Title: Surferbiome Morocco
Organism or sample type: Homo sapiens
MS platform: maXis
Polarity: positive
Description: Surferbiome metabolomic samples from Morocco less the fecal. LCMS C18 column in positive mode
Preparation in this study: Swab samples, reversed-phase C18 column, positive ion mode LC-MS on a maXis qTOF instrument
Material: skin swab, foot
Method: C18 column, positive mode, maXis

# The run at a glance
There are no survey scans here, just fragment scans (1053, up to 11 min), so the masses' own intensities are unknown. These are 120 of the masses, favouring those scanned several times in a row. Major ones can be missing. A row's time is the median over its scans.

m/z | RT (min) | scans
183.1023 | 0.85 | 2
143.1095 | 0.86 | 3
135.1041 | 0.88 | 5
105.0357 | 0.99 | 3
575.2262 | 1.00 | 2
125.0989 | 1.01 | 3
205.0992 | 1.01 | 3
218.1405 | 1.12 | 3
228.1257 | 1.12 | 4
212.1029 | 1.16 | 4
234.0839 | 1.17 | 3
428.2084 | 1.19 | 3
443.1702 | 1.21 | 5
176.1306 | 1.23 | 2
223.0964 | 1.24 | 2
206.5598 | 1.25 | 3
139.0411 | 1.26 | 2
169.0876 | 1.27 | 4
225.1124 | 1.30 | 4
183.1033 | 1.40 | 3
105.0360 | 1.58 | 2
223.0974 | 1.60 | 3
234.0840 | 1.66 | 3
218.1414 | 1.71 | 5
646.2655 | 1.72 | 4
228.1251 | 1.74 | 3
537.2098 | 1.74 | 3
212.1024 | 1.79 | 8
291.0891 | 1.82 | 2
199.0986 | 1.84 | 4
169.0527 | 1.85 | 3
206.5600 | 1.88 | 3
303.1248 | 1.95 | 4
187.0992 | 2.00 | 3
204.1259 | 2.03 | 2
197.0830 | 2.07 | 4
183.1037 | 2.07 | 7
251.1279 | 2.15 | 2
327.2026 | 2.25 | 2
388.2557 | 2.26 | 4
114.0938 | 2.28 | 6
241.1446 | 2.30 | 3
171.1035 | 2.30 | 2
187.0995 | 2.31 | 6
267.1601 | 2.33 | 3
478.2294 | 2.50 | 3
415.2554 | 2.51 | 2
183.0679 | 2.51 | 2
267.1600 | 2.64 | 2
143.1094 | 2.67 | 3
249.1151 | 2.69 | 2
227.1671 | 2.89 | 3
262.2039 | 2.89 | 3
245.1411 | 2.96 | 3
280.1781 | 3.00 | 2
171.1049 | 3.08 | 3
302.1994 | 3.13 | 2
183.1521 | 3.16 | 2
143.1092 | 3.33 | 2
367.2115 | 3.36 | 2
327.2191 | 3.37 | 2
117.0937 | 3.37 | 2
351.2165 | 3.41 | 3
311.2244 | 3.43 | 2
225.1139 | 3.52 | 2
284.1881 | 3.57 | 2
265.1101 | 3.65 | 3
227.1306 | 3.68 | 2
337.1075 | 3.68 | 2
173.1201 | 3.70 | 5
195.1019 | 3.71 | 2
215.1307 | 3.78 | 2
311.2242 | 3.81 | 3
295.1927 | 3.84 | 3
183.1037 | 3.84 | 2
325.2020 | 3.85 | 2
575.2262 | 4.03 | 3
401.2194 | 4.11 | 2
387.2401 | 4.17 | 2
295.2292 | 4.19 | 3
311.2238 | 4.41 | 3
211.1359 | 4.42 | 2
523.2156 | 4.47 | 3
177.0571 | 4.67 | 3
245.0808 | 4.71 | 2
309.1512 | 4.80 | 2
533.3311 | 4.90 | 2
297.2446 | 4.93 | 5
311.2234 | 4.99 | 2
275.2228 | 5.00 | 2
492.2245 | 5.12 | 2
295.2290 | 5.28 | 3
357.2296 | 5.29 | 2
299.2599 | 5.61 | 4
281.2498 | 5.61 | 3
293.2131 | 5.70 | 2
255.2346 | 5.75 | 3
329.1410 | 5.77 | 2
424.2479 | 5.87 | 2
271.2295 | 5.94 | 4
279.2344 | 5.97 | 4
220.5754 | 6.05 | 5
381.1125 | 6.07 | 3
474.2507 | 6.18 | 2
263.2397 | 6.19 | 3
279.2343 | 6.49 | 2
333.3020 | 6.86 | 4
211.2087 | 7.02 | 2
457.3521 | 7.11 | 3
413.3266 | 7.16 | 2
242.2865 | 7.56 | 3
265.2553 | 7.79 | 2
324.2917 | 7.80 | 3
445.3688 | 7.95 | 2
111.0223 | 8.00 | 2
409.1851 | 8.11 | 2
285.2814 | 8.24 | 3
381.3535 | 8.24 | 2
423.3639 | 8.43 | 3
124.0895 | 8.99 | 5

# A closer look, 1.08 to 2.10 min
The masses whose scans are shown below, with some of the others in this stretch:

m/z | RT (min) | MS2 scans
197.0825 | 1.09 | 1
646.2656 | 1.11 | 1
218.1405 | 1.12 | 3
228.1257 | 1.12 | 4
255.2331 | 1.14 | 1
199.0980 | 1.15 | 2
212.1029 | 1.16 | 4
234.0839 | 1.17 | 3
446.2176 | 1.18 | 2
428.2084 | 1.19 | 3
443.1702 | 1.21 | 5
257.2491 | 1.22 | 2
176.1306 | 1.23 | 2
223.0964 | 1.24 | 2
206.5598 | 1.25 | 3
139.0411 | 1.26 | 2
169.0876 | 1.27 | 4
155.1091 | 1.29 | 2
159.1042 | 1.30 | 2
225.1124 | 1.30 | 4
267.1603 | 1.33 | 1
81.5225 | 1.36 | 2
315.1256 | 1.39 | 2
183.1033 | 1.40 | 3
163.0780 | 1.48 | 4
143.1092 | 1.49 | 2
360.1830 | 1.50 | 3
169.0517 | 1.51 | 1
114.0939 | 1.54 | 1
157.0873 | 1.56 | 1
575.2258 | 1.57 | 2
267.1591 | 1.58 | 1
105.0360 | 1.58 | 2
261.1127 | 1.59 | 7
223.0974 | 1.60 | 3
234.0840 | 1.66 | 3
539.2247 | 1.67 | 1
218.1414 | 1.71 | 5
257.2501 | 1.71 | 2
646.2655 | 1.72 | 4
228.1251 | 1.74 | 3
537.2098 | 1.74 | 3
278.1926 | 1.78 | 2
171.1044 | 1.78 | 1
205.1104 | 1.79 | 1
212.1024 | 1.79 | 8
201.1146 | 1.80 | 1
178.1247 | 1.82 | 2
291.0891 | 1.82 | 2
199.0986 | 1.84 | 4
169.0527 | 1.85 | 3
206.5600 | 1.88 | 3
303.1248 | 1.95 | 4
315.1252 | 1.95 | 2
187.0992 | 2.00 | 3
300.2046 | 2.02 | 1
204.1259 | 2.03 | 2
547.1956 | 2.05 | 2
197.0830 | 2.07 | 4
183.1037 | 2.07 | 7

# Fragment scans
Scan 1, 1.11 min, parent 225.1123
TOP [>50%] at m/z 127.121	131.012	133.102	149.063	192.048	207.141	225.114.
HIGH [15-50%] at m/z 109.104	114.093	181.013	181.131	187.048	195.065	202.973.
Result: By mass alone: 109.104 C8H13+. No formula scored well. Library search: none.

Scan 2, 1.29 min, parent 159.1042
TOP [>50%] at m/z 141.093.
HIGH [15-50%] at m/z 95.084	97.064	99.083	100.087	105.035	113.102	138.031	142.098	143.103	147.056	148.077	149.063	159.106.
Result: The ion is C8H15O3+. This scan alone may not settle the call.

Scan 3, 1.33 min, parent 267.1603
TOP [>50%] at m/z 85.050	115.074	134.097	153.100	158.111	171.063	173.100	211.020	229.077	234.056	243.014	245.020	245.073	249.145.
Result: Tentative composition C15H23O4+. Much of the strong signal is not assigned to this ion.

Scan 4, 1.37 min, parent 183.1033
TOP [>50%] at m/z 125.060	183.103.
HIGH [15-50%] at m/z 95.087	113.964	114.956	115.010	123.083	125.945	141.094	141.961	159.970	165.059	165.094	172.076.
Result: The ion is C10H15O3+. Much of the strong signal is not assigned to this ion.

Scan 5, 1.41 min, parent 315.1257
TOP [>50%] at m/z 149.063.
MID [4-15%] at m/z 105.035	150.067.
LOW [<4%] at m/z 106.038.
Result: [M+H]+ of C18H18O5; best candidate, uncertain: Diethylene glycol dibenzoate, O=C(OCCOCCOC(=O)c1ccccc1)c1ccccc1. Another ion of the same compound would help confirm this.
Peaks: m/z 149.063 C9H9O2+ | m/z 105.035 C7H5O+

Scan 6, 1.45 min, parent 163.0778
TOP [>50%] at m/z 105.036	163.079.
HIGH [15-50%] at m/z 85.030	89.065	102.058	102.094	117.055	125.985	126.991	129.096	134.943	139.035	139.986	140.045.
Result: Tentative composition C10H11O2+. This scan alone may not settle the call. Much of the strong signal is not assigned to this ion.

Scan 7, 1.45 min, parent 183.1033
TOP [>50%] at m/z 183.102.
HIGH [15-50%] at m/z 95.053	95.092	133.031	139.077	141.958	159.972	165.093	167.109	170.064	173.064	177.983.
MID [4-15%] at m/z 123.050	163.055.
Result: Tentative composition C10H15O3+. Much of the strong signal is not assigned to this ion.

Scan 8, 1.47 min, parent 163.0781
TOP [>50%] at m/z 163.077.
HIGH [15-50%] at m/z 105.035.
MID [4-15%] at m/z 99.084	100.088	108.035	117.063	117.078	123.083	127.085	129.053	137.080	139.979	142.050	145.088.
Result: Tentative composition C10H11O2+. This scan alone may not settle the call.

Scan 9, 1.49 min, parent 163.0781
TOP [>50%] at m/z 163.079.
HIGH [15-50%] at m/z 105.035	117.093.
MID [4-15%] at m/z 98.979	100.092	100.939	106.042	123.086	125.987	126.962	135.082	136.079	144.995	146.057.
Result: Tentative composition C10H11O2+. This scan alone may not settle the call.

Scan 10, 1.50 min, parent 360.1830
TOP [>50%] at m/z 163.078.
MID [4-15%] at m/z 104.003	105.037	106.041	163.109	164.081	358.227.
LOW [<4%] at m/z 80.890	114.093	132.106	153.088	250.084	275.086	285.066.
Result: Tentative composition C20H26NO5+.
Peaks: m/z 163.078 C10H11O2+

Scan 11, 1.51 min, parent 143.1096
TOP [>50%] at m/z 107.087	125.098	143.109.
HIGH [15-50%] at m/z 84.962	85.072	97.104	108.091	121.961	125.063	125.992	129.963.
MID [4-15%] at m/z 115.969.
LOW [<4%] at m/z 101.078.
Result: Neutral losses: H2O to 125.098, 2 H2O to 107.087, CH2O2 to 97.104. No formula scored well. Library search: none.

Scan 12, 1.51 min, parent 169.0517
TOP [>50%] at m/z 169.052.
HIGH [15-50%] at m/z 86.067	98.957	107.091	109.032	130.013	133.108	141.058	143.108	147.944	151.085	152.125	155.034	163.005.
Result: Tentative composition C8H9O4+. This scan alone may not settle the call. Much of the strong signal is not assigned to this ion.

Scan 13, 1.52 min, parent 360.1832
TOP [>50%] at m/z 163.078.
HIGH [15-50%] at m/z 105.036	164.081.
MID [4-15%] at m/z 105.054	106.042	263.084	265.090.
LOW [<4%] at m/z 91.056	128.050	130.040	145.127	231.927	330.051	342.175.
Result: [M+NH4]+ of C20H22O5; probably Di(propylene glycol) dibenzoate, CC(COCC(C)OC(=O)c1ccccc1)OC(=O)c1ccccc1 or a near isomer. Likely class: Benzene and substituted derivatives.
Candidates for C20H22O5 [M+NH4]+, with the chance of each: Di(propylene glycol) dibenzoate, CC(COCC(C)OC(=O)c1ccccc1)OC(=O)c1ccccc1 0.30 | 2-(2-benzoyloxypropoxy)propyl benzoate, CC(COC(=O)c1ccccc1)OCC(C)OC(=O)c1ccccc1 0.14 | 2-(1-benzoyloxypropan-2-yloxy)propyl benzoate, CC(COC(=O)c1ccccc1)OC(C)COC(=O)c1ccccc1 0.06 | 3-(3-benzoyloxypropoxy)propyl benzoate, O=C(OCCCOCCCOC(=O)c1ccccc1)c1ccccc1 0.04 | other 0.46
Peaks: m/z 265.090 C17H13O3+ | m/z 163.078 C10H11O2+ | m/z 105.054 C4H9O3+

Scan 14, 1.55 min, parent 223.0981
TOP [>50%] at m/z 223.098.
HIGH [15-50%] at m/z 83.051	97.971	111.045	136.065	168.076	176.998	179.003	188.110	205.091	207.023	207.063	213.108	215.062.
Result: Tentative composition C12H15O4+. Much of the strong signal is not assigned to this ion.

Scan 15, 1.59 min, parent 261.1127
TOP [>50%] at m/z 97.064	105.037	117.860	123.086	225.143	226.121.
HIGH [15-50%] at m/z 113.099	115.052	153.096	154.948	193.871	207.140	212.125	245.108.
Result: Tentative composition C13H18NaO4+. Another ion of the same compound would help confirm this. Much of the strong signal is not assigned to this ion.

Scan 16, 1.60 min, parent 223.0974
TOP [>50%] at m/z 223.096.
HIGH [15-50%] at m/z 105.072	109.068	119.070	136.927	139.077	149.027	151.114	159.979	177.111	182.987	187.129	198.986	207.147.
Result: Tentative composition C12H15O4+. This scan alone may not settle the call.

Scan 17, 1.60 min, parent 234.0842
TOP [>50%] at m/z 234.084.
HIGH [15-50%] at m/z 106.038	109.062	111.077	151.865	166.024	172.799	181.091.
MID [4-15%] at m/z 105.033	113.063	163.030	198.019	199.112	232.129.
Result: No formula scored well. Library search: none.

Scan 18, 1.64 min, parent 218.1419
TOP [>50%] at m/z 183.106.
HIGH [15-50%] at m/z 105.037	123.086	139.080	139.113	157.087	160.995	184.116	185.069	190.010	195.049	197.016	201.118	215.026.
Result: The ion is C10H20NO4+. This scan alone may not settle the call. Much of the strong signal is not assigned to this ion.

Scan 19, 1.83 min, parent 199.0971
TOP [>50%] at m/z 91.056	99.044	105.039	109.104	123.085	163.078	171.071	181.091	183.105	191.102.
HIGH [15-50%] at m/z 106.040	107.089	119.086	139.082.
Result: Tentative composition C10H15O4+. Much of the strong signal is not assigned to this ion.

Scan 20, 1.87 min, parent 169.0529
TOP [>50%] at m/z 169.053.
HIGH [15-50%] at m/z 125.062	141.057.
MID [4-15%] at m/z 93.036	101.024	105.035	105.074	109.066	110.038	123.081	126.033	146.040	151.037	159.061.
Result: Neutral losses: CO2 to 125.062. No formula scored well. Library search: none.

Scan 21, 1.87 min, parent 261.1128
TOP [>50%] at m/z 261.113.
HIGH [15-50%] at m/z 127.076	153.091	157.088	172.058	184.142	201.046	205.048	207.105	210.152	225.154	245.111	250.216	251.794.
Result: Tentative composition C13H18NaO4+. Another ion of the same compound would help confirm this. Much of the strong signal is not assigned to this ion.

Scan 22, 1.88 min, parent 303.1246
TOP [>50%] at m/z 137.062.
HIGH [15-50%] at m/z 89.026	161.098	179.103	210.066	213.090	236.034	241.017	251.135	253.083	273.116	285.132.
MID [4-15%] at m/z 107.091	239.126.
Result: Tentative composition C17H19O5+.

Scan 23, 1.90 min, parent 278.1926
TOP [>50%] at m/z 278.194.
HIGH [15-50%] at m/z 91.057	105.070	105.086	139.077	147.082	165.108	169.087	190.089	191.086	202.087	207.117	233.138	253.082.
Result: Tentative composition C20H24N+. Much of the strong signal is not assigned to this ion.

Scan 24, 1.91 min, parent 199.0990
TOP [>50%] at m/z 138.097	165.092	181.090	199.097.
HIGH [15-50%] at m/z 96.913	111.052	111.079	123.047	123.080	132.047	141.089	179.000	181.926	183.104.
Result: Tentative composition C10H15O4+. This scan alone may not settle the call. Much of the strong signal is not assigned to this ion.

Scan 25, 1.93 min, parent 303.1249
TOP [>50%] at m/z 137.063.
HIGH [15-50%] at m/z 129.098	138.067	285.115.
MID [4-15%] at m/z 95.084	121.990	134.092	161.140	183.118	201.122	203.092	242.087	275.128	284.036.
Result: Tentative composition C17H19O5+. Much of the strong signal is not assigned to this ion.

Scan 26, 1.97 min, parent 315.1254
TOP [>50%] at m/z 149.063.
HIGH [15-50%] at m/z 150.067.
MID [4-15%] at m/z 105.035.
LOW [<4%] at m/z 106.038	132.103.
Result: [M+H]+ of C18H18O5; best candidate, uncertain: Diethylene glycol dibenzoate, O=C(OCCOCCOC(=O)c1ccccc1)c1ccccc1. This scan alone may not settle the call.
Candidates for C18H18O5 [M+H]+, with the chance of each: Diethylene glycol dibenzoate, O=C(OCCOCCOC(=O)c1ccccc1)c1ccccc1 0.56 | other 0.44
Peaks: m/z 149.063 C9H9O2+ | m/z 105.035 C7H5O+

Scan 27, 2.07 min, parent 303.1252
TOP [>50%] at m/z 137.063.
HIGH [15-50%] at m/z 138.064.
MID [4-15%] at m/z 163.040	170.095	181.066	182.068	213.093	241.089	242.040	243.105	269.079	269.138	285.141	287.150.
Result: Tentative composition C17H19O5+. Much of the strong signal is not assigned to this ion.

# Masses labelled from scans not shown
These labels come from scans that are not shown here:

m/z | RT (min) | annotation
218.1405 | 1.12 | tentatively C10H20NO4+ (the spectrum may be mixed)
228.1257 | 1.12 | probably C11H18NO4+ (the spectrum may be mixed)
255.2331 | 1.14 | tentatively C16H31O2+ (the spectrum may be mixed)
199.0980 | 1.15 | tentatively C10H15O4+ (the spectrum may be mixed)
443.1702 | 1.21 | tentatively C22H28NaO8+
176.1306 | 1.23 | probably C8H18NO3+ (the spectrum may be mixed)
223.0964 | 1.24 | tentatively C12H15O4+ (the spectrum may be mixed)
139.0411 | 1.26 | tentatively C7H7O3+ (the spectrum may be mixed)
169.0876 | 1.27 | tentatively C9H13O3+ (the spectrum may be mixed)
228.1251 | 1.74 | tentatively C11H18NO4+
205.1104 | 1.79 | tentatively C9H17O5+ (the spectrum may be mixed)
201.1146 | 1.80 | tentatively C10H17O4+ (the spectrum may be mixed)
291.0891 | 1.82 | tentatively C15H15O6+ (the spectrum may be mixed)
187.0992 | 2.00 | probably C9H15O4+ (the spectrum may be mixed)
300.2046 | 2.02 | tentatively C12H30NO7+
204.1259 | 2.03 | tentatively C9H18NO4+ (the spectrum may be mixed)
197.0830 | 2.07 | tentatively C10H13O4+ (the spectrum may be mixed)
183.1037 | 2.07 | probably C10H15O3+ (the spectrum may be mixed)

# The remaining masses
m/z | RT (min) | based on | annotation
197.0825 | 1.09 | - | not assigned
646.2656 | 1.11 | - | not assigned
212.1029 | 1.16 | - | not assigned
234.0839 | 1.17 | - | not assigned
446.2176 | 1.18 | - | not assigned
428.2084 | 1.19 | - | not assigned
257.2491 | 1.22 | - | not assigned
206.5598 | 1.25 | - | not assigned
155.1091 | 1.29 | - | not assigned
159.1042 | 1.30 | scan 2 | probably C8H15O3+
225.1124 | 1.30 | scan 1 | not assigned
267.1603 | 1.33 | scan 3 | tentatively C15H23O4+ (the spectrum may be mixed)
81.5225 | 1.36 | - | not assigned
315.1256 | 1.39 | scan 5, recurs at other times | tentatively Diethylene glycol dibenzoate, C18H18O5 [M+H]+, usually a lab contaminant (perhaps background, or a peak's tail)
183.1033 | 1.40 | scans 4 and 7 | probably C10H15O3+ (the spectrum may be mixed)
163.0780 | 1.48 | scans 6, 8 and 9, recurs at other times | tentatively C10H11O2+ (the spectrum may be mixed) (perhaps background, or a peak's tail)
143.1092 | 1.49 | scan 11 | not assigned
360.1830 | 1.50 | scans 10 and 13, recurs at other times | likely Di(propylene glycol) dibenzoate or an isomer, C20H22O5 [M+NH4]+, usually a lab contaminant (perhaps background, or a peak's tail)
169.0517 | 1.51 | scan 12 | tentatively C8H9O4+ (the spectrum may be mixed)
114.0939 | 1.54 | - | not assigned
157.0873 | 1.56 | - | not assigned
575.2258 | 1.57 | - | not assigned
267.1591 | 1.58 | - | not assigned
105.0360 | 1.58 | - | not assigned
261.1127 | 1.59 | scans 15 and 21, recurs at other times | tentatively C13H18NaO4+ (the spectrum may be mixed) (perhaps background, or a peak's tail)
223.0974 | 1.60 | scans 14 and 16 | tentatively C12H15O4+ (the spectrum may be mixed)
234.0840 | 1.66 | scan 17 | not assigned
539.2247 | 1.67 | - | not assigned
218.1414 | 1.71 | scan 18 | probably C10H20NO4+ (the spectrum may be mixed)
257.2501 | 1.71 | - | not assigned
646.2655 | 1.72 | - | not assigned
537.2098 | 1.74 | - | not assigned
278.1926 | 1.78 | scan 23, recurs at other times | tentatively C20H24N+ (the spectrum may be mixed) (perhaps background, or a peak's tail)
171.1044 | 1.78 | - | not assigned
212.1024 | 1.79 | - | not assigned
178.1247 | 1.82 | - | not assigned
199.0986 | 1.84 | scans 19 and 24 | tentatively C10H15O4+ (the spectrum may be mixed)
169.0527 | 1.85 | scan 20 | not assigned
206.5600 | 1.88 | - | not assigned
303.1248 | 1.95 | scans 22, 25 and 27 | tentatively C17H19O5+
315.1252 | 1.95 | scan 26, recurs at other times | tentatively Diethylene glycol dibenzoate, C18H18O5 [M+H]+, usually a lab contaminant (perhaps background, or a peak's tail)
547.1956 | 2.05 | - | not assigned